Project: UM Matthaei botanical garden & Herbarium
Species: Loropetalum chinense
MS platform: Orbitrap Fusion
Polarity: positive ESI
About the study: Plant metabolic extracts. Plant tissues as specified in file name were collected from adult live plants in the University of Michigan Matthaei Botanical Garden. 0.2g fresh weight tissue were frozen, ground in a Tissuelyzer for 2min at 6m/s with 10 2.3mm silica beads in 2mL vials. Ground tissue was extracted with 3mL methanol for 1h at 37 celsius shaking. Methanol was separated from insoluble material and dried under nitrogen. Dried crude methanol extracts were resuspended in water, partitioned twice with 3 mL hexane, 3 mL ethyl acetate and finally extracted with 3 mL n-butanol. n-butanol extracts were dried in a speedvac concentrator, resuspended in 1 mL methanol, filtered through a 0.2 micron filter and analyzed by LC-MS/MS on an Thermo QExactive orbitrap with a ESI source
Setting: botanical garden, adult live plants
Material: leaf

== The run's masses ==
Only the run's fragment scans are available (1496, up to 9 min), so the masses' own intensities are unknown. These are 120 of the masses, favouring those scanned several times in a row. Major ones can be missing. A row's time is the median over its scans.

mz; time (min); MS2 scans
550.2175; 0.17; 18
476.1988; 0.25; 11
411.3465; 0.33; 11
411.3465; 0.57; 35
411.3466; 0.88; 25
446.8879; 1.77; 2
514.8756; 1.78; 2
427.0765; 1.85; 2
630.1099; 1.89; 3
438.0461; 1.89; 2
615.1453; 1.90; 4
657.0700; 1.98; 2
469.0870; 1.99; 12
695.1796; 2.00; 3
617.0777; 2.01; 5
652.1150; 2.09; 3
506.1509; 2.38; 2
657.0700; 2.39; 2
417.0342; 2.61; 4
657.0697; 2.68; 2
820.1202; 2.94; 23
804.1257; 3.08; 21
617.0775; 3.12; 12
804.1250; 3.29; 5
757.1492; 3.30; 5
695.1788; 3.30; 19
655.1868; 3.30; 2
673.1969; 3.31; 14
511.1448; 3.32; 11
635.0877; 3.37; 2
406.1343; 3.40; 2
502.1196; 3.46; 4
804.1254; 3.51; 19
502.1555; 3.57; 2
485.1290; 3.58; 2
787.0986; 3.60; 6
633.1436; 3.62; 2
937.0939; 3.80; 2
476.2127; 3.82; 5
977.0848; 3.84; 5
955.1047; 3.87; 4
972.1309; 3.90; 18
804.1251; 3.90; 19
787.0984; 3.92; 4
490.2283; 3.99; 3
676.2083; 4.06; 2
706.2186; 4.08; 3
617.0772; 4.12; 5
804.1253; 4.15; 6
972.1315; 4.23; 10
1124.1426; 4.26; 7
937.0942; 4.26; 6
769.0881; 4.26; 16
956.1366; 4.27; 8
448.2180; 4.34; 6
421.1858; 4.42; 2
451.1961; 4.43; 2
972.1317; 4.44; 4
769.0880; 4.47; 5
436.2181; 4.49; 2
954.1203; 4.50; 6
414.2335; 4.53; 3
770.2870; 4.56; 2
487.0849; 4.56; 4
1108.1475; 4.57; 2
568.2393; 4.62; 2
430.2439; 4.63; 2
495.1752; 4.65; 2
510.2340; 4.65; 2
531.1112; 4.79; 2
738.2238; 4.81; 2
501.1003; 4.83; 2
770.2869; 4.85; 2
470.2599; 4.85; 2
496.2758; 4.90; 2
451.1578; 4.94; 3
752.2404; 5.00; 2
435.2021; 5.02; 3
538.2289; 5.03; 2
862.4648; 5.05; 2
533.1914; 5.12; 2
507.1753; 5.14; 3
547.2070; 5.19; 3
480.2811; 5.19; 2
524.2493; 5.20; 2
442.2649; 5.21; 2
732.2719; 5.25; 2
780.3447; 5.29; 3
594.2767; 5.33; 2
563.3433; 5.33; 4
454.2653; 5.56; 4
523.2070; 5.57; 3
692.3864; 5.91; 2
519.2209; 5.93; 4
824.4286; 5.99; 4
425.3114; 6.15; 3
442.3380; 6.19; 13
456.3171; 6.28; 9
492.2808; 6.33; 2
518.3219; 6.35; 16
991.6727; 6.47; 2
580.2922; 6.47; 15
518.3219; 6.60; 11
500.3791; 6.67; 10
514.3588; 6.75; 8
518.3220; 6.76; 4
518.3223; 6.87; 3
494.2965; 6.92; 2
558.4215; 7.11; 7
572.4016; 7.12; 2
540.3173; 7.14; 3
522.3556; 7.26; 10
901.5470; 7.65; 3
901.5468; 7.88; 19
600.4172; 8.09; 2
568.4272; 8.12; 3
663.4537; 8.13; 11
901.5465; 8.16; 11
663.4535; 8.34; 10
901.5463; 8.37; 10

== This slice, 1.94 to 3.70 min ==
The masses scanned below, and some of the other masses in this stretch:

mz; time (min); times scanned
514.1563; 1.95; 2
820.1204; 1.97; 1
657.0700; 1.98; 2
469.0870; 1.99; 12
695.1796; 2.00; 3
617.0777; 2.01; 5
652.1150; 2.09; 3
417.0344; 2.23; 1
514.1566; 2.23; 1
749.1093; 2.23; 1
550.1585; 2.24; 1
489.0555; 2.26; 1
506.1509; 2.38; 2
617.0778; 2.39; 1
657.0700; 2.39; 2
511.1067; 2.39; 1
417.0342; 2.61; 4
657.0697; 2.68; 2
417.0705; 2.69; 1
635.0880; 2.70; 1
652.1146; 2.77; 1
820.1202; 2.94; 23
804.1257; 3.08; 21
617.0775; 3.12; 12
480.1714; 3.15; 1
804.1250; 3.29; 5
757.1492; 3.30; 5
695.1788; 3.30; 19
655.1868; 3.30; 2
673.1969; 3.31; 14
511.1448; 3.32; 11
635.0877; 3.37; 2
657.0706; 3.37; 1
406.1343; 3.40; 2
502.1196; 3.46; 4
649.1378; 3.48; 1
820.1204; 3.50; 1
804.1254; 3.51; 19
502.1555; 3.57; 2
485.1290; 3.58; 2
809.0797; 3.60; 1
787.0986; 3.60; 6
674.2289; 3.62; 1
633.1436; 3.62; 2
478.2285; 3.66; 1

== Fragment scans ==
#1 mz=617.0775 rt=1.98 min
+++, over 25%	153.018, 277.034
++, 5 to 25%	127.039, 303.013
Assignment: Composition C27H21O17+; not identified further. Likely class: Tannins.
Fragment ions:
127.039 C6H7O3+
153.018 C7H5O4+
277.034 C13H9O7+

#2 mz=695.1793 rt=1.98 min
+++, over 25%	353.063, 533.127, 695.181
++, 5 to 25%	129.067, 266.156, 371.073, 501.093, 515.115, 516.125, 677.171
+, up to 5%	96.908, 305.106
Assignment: Best ion formula, uncertain: C29H36NaO18+.
Fragment ions:
353.063 C17H14NaO7+
515.115 C23H24NaO12+
516.125 C23H25NaO12+•
533.127 C23H26NaO13+
677.171 C29H34NaO17+ (loss of H2O)
695.181 C29H36NaO18+ precursor

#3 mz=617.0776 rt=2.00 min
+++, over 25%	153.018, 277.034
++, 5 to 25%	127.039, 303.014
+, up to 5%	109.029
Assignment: Composition C27H21O17+; not identified further. Likely class: Tannins.
Fragment ions:
127.039 C6H7O3+
153.018 C7H5O4+
277.034 C13H9O7+

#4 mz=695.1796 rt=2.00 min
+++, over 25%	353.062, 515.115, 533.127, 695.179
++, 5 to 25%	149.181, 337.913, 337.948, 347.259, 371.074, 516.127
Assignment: Best ion formula, uncertain: C29H36NaO18+.
Fragment ions:
371.074 C17H16NaO8+
515.115 C23H24NaO12+
533.127 C23H26NaO13+
695.179 C29H36NaO18+ precursor

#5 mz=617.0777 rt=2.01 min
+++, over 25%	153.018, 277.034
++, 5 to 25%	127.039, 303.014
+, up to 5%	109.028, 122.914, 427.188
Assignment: Composition C27H21O17+; not identified further. Likely class: Tannins.
Fragment ions:
127.039 C6H7O3+
153.018 C7H5O4+
277.034 C13H9O7+

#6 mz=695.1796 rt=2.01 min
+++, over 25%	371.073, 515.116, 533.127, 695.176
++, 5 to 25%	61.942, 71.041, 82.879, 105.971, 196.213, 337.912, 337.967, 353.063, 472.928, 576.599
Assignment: Ion C29H36NaO18+, likely [M+Na]+ of C29H36O18; structure open.
Fragment ions:
353.063 C17H14NaO7+
515.116 C23H24NaO12+
533.127 C23H26NaO13+
695.176 C29H36NaO18+ precursor

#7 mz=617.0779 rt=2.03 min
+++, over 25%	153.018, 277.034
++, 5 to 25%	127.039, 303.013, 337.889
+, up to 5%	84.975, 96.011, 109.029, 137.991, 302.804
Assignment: Composition C27H21O17+; not identified further. Likely class: Tannins.
Fragment ions:
127.039 C6H7O3+
153.018 C7H5O4+
277.034 C13H9O7+

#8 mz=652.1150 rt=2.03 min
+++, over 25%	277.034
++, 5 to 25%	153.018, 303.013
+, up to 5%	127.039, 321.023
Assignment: Ion C27H26NO18+, likely [M+NH4]+ of C27H22O18; structure open. Likely class: Tannins.
Fragment ions:
153.018 C7H5O4+
277.034 C13H9O7+
Possible structures for C27H22O18 [M+NH4]+ (probability):
Strictinin, O=C(OC1OC2COC(=O)c3cc(O)c(O)c(O)c3-c3c(cc(O)c(O)c3O)C(=O)OC2C(O)C1O)c1cc(O)c(O)c(O)c1 0.10
sanguiin h4, O=C(OC1OC(CO)C(O)C2OC(=O)c3cc(O)c(O)c(O)c3-c3c(cc(O)c(O)c3O)C(=O)OC12)c1cc(O)c(O)c(O)c1 0.05
O=C(OC1C(O)OC2COC(=O)c3cc(O)c(O)c(O)c3-c3c(cc(O)c(O)c3O)C(=O)OC2C1O)c1cc(O)c(O)c(O)c1 0.04
Hippomannin A, O=CC(OC(=O)c1cc(O)c(O)c(O)c1)C(O)C1OC(=O)c2cc(O)c(O)c(O)c2-c2c(cc(O)c(O)c2O)C(=O)OCC1O 0.04
something else 0.77

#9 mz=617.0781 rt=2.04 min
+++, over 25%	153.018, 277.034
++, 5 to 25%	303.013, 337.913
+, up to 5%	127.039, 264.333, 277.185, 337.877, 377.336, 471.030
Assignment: Appears at about the same time as scan 8, and together they fit one molecule, C27H22O18, as [M+NH4]+ there and [M+H-H2O]+ here. That would make the ion C27H21O17+.
Fragment ions:
127.039 C6H7O3+
153.018 C7H5O4+
277.034 C13H9O7+

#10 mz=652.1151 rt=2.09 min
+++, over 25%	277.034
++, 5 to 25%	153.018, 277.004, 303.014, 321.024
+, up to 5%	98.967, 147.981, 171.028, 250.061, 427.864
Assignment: Ion C27H26NO18+, likely [M+NH4]+ of C27H22O18; structure open. Likely class: Tannins.
Fragment ions:
153.018 C7H5O4+
277.034 C13H9O7+
321.024 C14H9O9+
Possible structures for C27H22O18 [M+NH4]+ (probability):
Strictinin, O=C(OC1OC2COC(=O)c3cc(O)c(O)c(O)c3-c3c(cc(O)c(O)c3O)C(=O)OC2C(O)C1O)c1cc(O)c(O)c(O)c1 0.10
sanguiin h4, O=C(OC1OC(CO)C(O)C2OC(=O)c3cc(O)c(O)c(O)c3-c3c(cc(O)c(O)c3O)C(=O)OC12)c1cc(O)c(O)c(O)c1 0.05
O=C(OC1C(O)OC2COC(=O)c3cc(O)c(O)c(O)c3-c3c(cc(O)c(O)c3O)C(=O)OC2C1O)c1cc(O)c(O)c(O)c1 0.04
Hippomannin A, O=CC(OC(=O)c1cc(O)c(O)c(O)c1)C(O)C1OC(=O)c2cc(O)c(O)c(O)c2-c2c(cc(O)c(O)c2O)C(=O)OCC1O 0.04
something else 0.77

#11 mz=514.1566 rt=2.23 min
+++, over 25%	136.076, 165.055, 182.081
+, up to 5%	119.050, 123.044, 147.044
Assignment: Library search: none. Formula candidates: C22H28NO13+, score 0.78. If right, neutral C22H24O13, [M+NH4]+. Under C22H28NO13+: fragments: 182.081 C9H12NO3+, 165.055 C9H9O3+, 123.044 C7H7O2+.

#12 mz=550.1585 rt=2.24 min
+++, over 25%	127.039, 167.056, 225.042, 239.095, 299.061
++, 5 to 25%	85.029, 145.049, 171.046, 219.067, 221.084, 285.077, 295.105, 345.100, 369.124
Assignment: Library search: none. No confident formula. Fragments with one fitting formula: 127.039 C6H7O3+.

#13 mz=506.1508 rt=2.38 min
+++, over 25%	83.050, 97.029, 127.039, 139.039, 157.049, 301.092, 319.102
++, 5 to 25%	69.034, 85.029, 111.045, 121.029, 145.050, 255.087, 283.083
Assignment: Ion C20H28NO14+, likely [M+NH4]+ of C20H24O14; structure open.
Fragment ions:
69.034 C4H5O+
83.050 C5H7O+
85.029 C4H5O2+
97.029 C5H5O2+
111.045 C6H7O2+
121.029 C7H5O2+
127.039 C6H7O3+
139.039 C7H7O3+
145.050 C6H9O4+
157.049 C7H9O4+
255.087 C12H15O6+
283.083 C13H15O7+
301.092 C13H17O8+
319.102 C13H19O9+

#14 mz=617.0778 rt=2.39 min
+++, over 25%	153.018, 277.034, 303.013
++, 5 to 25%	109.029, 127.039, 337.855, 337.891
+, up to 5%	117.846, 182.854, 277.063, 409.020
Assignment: Composition C27H21O17+; not identified further. Likely class: Tannins.
Fragment ions:
109.029 C6H5O2+
127.039 C6H7O3+
153.018 C7H5O4+
277.034 C13H9O7+

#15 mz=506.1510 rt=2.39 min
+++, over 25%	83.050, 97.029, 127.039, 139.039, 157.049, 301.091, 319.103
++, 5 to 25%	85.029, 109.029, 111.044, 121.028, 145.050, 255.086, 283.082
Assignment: Ion C20H28NO14+, likely [M+NH4]+ of C20H24O14; structure open.
Fragment ions:
83.050 C5H7O+
85.029 C4H5O2+
97.029 C5H5O2+
109.029 C6H5O2+
111.044 C6H7O2+
121.028 C7H5O2+
127.039 C6H7O3+
139.039 C7H7O3+
145.050 C6H9O4+
157.049 C7H9O4+
255.086 C12H15O6+
283.082 C13H15O7+
319.103 C13H19O9+

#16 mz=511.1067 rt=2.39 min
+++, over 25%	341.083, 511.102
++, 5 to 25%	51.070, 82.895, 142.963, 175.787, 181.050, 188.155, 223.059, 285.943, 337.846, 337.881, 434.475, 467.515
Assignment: Elutes with scan 13, and together they fit one molecule, C20H24O14, as [M+NH4]+ there and [M+Na]+ here. So this ion is probably C20H24NaO14+.

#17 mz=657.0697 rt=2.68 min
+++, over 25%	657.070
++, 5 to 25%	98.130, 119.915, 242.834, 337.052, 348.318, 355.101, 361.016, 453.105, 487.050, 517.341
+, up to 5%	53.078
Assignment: Ion C27H22NaO18+, likely [M+Na]+ of C27H22O18; structure open.

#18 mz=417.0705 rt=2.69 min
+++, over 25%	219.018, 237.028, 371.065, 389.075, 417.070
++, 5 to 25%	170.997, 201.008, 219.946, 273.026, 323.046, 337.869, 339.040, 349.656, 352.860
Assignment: Likely metal adduct ion.

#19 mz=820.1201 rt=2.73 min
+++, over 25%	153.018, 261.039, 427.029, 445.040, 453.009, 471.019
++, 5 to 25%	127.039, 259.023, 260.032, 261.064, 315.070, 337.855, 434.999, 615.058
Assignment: Composition C34H30NO23+; not identified further. Likely class: Tannins.
Fragment ions:
127.039 C6H7O3+
153.018 C7H5O4+
259.023 C13H7O6+
260.032 C13H8O6+•
261.039 C13H9O6+
427.029 C20H11O11+
445.040 C20H13O12+
471.019 C21H11O13+

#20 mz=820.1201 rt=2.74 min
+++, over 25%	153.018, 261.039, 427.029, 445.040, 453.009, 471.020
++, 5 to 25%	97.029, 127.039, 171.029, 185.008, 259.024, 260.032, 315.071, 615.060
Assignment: Composition C34H30NO23+; not identified further. Likely class: Tannins.
Fragment ions:
97.029 C5H5O2+
127.039 C6H7O3+
153.018 C7H5O4+
171.029 C7H7O5+
185.008 C7H5O6+
259.024 C13H7O6+
260.032 C13H8O6+•
261.039 C13H9O6+
315.071 C13H15O9+
427.029 C20H11O11+
445.040 C20H13O12+
471.020 C21H11O13+

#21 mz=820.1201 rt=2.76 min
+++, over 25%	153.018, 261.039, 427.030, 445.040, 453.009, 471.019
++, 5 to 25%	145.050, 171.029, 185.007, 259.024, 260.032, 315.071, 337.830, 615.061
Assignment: Composition C34H30NO23+; not identified further. Likely class: Tannins.
Fragment ions:
145.050 C6H9O4+
153.018 C7H5O4+
171.029 C7H7O5+
185.007 C7H5O6+
259.024 C13H7O6+
261.039 C13H9O6+
315.071 C13H15O9+
427.030 C20H11O11+
445.040 C20H13O12+
471.019 C21H11O13+
615.061 C27H19O17+

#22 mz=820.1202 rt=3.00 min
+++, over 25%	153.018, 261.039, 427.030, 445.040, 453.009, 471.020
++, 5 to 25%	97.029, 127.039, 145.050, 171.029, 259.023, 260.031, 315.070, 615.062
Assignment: Composition C34H30NO23+; not identified further. Likely class: Tannins.
Fragment ions:
97.029 C5H5O2+
127.039 C6H7O3+
145.050 C6H9O4+
153.018 C7H5O4+
171.029 C7H7O5+
261.039 C13H9O6+
427.030 C20H11O11+
445.040 C20H13O12+
471.020 C21H11O13+
615.062 C27H19O17+

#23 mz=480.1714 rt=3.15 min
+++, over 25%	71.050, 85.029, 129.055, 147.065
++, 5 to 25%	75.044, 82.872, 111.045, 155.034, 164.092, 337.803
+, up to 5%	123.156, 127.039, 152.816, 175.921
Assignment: Ion C19H30NO13+, likely [M+NH4]+ of C19H26O13; structure open. Likely class: Organooxygen compounds.
Fragment ions:
71.050 C4H7O+
75.044 C3H7O2+
85.029 C4H5O2+
111.045 C6H7O2+
127.039 C6H7O3+
129.055 C6H9O3+
147.065 C6H11O4+
155.034 C7H7O4+
164.092 C6H14NO4+

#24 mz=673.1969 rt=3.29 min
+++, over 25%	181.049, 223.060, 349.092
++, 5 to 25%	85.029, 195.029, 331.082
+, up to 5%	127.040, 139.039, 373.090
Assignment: Ion C29H37O18+, likely [M+H]+ of C29H36O18; structure open.
Fragment ions:
85.029 C4H5O2+
181.049 C9H9O4+
195.029 C9H7O5+
223.060 C11H11O5+
331.082 C17H15O7+
349.092 C17H17O8+

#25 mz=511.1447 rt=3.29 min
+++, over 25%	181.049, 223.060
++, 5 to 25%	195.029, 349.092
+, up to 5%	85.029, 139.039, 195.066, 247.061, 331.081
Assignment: Ion C23H27O13+, likely [M+H]+ of C23H26O13; structure open.
Fragment ions:
85.029 C4H5O2+
181.049 C9H9O4+
195.029 C9H7O5+
223.060 C11H11O5+
331.081 C17H15O7+
349.092 C17H17O8+
Possible structures for C23H26O13 [M+H]+ (probability):
COc1cc(C(=O)C(=Cc2c(O)cc(O)cc2O)OC2OC(CO)C(O)C(O)C2O)cc(OC)c1O 0.10
something else 0.90

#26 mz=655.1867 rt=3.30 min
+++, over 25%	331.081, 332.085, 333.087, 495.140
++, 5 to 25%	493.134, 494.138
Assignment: Composition C29H35O17+; not identified further.
Fragment ions:
331.081 C17H15O7+
493.134 C23H25O12+

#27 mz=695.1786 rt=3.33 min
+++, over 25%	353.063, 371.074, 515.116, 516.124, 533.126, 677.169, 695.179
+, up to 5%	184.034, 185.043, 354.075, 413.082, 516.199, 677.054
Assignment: Elutes with scan 24, and together they fit one molecule, C29H36O18, as [M+H]+ there and [M+Na]+ here. So this ion is probably C29H36NaO18+.
Fragment ions:
353.063 C17H14NaO7+
371.074 C17H16NaO8+
515.116 C23H24NaO12+
516.124 C23H25NaO12+•
533.126 C23H26NaO13+
677.169 C29H34NaO17+ (loss of H2O)
695.179 C29H36NaO18+ precursor

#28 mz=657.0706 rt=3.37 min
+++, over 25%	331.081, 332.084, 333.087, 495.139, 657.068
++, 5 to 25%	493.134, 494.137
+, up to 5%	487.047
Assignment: Composition C27H22NaO18+; not identified further. Likely class: Tannins. A better scan would help confirm this.
Fragment ions:
331.081 C17H15O7+
657.068 C27H22NaO18+ precursor

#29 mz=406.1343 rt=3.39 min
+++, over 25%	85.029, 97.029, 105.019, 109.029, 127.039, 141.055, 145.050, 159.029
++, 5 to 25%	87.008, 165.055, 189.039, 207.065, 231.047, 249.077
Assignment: Ion C16H24NO11+, likely [M+NH4]+ of C16H20O11; structure open. Likely class: Organooxygen compounds.
Fragment ions:
85.029 C4H5O2+
87.008 C3H3O3+
97.029 C5H5O2+
105.019 C3H5O4+
109.029 C6H5O2+
127.039 C6H7O3+
141.055 C7H9O3+
145.050 C6H9O4+
159.029 C6H7O5+
165.055 C9H9O3+
189.039 C7H9O6+
207.065 C11H11O4+
249.077 C13H13O5+
Possible structures for C16H20O11 [M+NH4]+ (probability):
COc1cc(OC2OC(COC(=O)CC(=O)O)C(O)C(O)C2O)ccc1O (in silico) 0.13
something else 0.87

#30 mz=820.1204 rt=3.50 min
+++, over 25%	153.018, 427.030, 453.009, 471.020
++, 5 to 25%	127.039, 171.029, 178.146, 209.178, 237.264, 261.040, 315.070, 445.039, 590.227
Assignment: [M+NH4]+ of C34H26O23; a weak lead is O=C(OC1OC2COC(=O)c3cc(Oc4c(C(=O)O)cc(O)c(O)c4O)c(O)c(O)c3-c3c(cc(O)c(O)c3O)C(=O)OC(C2O)C1O)c1cc(O)c(O)c(O)c1 or something close to it. Likely class: Tannins.
Fragment ions:
127.039 C6H7O3+
153.018 C7H5O4+
171.029 C7H7O5+
261.040 C13H9O6+
427.030 C20H11O11+
471.020 C21H11O13+

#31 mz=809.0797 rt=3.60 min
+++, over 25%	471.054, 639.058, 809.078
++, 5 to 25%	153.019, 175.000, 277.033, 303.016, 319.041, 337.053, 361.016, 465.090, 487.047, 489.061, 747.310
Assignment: Composition C34H26NaO22+; not identified further. Another ion of the same compound would help confirm this.

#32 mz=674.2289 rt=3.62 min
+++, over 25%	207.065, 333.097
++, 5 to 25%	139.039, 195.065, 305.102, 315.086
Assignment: Ion C29H40NO17+, likely [M+NH4]+ of C29H36O17; structure open.
Fragment ions:
139.039 C7H7O3+
195.065 C10H11O4+
207.065 C11H11O4+
305.102 C16H17O6+
315.086 C17H15O6+
333.097 C17H17O7+
Possible structures for C29H36O17 [M+NH4]+ (probability):
COc1cc(C2Oc3cc(O)cc(OC4OC(CO)C(O)C(O)C4O)c3C=C2OC2OC(CO)C(O)C(O)C2O)cc(OC)c1O 0.11
COc1cc(C2Oc3cc(OC4OC(CO)C(O)C(O)C4O)cc(O)c3C=C2OC2OC(CO)C(O)C(O)C2O)cc(OC)c1O 0.04
something else 0.85

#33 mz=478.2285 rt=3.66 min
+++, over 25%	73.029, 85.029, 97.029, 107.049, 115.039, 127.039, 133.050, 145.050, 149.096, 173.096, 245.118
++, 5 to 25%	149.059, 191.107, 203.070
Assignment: 4-(4-Hydroxyphenyl)-2-butanyl 6-O-[(4xi)-alpha-L-threo-pentofuranosyl]-beta-D-glucopyranoside, C21H32O11, [M+NH4]+, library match (level 2). SMILES CC(CCc1ccc(O)cc1)OC1OC(COC2OC(CO)C(O)C2O)C(O)C(O)C1O The spectrum does not separate it from CC(CCc1ccc(O)cc1)OC1OC(COC2OCC(O)(CO)C2O)C(O)C(O)C1O. (Lipids and lipid-like molecules > Fatty Acyls).
Fragment ions:
73.029 C3H5O2+
85.029 C4H5O2+
97.029 C5H5O2+
107.049 C7H7O+
115.039 C5H7O3+
127.039 C6H7O3+
133.050 C5H9O4+
145.050 C6H9O4+
149.059 C9H9O2+
149.096 C10H13O+
173.096 C12H13O+
191.107 C12H15O2+
203.070 C12H11O3+
245.118 C15H17O3+

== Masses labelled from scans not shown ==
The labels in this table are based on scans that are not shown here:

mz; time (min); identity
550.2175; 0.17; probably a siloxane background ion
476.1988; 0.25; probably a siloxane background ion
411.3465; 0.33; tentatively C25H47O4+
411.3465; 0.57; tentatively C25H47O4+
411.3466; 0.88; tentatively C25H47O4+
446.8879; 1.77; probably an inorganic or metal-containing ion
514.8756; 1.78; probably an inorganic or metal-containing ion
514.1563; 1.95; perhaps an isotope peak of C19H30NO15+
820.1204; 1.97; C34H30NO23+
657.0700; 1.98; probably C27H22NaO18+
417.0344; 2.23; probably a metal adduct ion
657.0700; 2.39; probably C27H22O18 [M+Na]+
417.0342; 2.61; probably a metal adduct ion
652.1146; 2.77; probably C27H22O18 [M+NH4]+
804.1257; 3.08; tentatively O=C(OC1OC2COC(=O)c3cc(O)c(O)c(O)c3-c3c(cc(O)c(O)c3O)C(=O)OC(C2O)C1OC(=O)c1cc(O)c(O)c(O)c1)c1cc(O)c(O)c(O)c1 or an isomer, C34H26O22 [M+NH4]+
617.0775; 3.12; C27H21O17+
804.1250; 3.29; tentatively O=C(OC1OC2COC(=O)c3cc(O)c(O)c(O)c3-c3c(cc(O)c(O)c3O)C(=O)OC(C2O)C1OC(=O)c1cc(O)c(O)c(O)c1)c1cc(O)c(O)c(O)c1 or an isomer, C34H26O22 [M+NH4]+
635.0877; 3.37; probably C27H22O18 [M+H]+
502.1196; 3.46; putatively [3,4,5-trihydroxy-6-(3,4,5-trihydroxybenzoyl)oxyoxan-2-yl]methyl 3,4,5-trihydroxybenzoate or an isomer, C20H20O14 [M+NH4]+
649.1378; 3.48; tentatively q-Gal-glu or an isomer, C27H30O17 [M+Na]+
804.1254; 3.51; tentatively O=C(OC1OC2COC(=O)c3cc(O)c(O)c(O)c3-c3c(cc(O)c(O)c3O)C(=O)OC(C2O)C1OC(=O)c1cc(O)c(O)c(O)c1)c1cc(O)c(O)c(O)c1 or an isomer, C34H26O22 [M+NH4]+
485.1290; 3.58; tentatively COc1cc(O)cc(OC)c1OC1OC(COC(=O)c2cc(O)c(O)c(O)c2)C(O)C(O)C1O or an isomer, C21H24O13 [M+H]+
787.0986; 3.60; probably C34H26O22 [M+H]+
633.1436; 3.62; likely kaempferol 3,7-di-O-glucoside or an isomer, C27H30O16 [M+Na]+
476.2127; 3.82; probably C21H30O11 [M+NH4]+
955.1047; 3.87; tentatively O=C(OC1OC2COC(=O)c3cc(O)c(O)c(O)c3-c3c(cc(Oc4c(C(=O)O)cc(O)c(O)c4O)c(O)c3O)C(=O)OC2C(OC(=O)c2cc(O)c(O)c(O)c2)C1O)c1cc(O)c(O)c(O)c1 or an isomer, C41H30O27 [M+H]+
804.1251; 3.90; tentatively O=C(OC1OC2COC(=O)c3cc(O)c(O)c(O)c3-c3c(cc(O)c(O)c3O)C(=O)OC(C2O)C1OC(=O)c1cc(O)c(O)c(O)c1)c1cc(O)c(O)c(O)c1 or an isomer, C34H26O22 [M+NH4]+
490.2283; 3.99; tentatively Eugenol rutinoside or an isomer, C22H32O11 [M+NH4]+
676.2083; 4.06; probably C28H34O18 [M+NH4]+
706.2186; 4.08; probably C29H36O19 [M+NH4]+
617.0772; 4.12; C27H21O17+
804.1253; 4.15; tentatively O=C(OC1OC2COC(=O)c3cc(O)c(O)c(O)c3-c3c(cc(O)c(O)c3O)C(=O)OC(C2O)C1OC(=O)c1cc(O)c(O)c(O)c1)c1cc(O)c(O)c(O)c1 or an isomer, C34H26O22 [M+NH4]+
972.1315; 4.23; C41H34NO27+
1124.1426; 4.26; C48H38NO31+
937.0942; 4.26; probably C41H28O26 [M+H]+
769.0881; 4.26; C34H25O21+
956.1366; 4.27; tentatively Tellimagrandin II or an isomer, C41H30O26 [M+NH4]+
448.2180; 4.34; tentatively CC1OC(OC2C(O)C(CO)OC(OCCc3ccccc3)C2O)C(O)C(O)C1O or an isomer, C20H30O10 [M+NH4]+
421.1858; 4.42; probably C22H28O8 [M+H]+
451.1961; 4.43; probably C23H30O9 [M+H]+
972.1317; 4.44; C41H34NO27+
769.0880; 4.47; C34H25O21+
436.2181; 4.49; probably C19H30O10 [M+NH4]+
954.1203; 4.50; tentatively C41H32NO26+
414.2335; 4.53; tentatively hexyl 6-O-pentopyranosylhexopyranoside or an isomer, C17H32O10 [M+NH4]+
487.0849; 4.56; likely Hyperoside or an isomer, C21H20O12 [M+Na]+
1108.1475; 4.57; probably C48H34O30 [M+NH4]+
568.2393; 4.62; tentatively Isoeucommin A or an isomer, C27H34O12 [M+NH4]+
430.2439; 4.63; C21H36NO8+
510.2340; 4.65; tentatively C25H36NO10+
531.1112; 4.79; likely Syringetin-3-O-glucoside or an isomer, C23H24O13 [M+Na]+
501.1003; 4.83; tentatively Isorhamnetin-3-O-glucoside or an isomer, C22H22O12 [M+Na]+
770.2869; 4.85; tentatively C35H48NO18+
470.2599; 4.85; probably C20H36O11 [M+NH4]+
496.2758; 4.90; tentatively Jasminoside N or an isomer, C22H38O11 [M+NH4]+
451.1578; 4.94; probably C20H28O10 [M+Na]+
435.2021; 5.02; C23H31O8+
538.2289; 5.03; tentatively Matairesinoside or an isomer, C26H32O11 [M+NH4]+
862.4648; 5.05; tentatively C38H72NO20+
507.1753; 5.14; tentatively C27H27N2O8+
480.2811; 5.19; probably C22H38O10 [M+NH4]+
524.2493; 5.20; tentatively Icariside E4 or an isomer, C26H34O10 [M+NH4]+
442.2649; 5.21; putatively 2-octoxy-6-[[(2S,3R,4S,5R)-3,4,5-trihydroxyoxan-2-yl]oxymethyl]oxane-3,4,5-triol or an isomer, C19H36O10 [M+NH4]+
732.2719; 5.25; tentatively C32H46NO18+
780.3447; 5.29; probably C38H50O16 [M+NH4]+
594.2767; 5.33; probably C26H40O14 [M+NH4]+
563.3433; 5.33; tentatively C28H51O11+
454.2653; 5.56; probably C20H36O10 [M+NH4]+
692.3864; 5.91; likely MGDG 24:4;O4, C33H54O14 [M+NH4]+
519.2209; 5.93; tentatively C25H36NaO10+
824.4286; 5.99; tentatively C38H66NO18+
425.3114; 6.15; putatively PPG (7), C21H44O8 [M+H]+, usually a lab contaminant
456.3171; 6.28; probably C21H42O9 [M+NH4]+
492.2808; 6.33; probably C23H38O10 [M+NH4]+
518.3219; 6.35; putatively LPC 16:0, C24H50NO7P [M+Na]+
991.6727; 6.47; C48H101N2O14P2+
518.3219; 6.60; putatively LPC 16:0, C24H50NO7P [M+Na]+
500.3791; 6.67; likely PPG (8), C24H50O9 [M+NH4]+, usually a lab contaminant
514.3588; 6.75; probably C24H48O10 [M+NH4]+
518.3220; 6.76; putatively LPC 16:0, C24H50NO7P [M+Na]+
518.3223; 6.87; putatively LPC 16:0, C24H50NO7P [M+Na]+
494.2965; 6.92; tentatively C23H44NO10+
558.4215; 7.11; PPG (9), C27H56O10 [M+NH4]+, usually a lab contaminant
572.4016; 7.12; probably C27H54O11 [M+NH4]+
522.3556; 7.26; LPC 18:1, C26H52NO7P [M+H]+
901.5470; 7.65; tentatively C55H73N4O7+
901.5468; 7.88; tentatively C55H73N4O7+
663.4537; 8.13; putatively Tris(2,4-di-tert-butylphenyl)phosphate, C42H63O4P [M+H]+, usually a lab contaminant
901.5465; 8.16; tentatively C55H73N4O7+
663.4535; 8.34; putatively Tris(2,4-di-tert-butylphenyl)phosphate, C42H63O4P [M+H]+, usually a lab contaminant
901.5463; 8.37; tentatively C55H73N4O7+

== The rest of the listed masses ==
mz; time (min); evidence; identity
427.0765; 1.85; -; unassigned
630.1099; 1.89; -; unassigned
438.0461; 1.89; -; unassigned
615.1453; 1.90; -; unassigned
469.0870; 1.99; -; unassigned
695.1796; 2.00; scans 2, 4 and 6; probably C29H36O18 [M+Na]+
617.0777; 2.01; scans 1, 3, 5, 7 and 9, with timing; probably [M+H-H2O]+ of the molecule that gives 652.1150 (C27H22O18)
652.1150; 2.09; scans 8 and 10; probably C27H22O18 [M+NH4]+
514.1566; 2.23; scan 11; unassigned
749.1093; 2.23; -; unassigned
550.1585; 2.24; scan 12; unassigned
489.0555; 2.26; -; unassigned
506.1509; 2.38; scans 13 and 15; probably C20H24O14 [M+NH4]+
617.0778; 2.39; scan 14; C27H21O17+
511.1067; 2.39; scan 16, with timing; probably [M+Na]+ of the molecule that gives 506.1509 (C20H24O14)
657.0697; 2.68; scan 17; probably C27H22O18 [M+Na]+
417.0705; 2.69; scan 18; probably a metal adduct ion
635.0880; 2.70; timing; probably [M+H]+ of the molecule that gives 657.0697 (C27H22O18)
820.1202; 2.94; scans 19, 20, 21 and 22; C34H30NO23+
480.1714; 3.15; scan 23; probably C19H26O13 [M+NH4]+
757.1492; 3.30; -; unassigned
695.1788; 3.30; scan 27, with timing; probably [M+Na]+ of the molecule that gives 673.1969 (C29H36O18)
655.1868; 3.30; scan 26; C29H35O17+
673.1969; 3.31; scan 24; probably C29H36O18 [M+H]+
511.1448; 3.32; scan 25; probably C23H26O13 [M+H]+
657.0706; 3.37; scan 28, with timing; probably [M+Na]+ of the molecule that gives 635.0877 (C27H22O18)
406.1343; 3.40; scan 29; probably C16H20O11 [M+NH4]+
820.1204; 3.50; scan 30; tentatively O=C(OC1OC2COC(=O)c3cc(Oc4c(C(=O)O)cc(O)c(O)c4O)c(O)c(O)c3-c3c(cc(O)c(O)c3O)C(=O)OC(C2O)C1O)c1cc(O)c(O)c(O)c1 or an isomer, C34H26O23 [M+NH4]+
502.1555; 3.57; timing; probably [M+NH4]+ of the molecule that gives 485.1290 (C21H24O13)
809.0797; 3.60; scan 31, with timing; probably [M+Na]+ of the molecule that gives 787.0986 (C34H26O22)
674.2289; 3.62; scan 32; probably C29H36O17 [M+NH4]+
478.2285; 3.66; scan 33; putatively 4-(4-Hydroxyphenyl)-2-butanyl 6-O-[(4xi)-alpha-L-threo-pentofuranosyl]-beta-D-glucopyranoside or an isomer, C21H32O11 [M+NH4]+
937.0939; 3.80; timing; probably [M+H-H2O]+ of the molecule that gives 955.1047 (C41H30O27)
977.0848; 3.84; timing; probably [M+Na]+ of the molecule that gives 955.1047 (C41H30O27)
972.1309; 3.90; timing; probably [M+NH4]+ of the molecule that gives 955.1047 (C41H30O27)
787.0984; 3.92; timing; probably [M+H]+ of the molecule that gives 804.1251 (C34H26O22)
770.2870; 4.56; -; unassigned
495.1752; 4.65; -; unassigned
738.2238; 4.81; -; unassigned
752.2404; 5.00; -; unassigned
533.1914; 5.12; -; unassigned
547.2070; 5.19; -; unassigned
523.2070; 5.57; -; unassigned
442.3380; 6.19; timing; probably [M+NH4]+ of the molecule that gives 425.3114 (putatively PPG (7)), usually a lab contaminant
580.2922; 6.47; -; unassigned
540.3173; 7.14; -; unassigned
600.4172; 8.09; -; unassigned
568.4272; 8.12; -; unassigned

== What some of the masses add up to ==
- At 2.09 min, 2 masses probably come from one molecule, C27H22O18: 652.1150 [M+NH4]+ and 617.0777 [M+H-H2O]+.
- At 2.38 min, 2 masses probably come from one molecule, C20H24O14: 506.1509 [M+NH4]+ and 511.1067 [M+Na]+.
- At 2.68 min, 2 masses probably come from one molecule, C27H22O18: 657.0697 [M+Na]+ and 635.0880 [M+H]+.
- At 3.31 min, 2 masses probably come from one molecule, C29H36O18: 673.1969 [M+H]+ and 695.1788 [M+Na]+.
- At 3.37 min, 2 masses probably come from one molecule, C27H22O18: 635.0877 [M+H]+ and 657.0706 [M+Na]+.
- At 3.58 min, 2 masses probably come from one molecule, tentatively COc1cc(O)cc(OC)c1OC1OC(COC(=O)c2cc(O)c(O)c(O)c2)C(O)C(O)C1O or an isomer (C21H24O13): 485.1290 [M+H]+ and 502.1555 [M+NH4]+.
- At 3.60 min, 2 masses probably come from one molecule, C34H26O22: 787.0986 [M+H]+ and 809.0797 [M+Na]+.
- At 3.87 min, 4 masses probably come from one molecule, tentatively O=C(OC1OC2COC(=O)c3cc(O)c(O)c(O)c3-c3c(cc(Oc4c(C(=O)O)cc(O)c(O)c4O)c(O)c3O)C(=O)OC2C(OC(=O)c2cc(O)c(O)c(O)c2)C1O)c1cc(O)c(O)c(O)c1 or an isomer (C41H30O27): 955.1047 [M+H]+, 977.0848 [M+Na]+, 972.1309 [M+NH4]+ and 937.0939 [M+H-H2O]+.
- At 3.90 min, 2 masses probably come from one molecule, tentatively O=C(OC1OC2COC(=O)c3cc(O)c(O)c(O)c3-c3c(cc(O)c(O)c3O)C(=O)OC(C2O)C1OC(=O)c1cc(O)c(O)c(O)c1)c1cc(O)c(O)c(O)c1 or an isomer (C34H26O22): 804.1251 [M+NH4]+ and 787.0984 [M+H]+.
- At 6.15 min, 2 masses probably come from one molecule, putatively PPG (7) (C21H44O8), usually a lab contaminant: 425.3114 [M+H]+ and 442.3380 [M+NH4]+.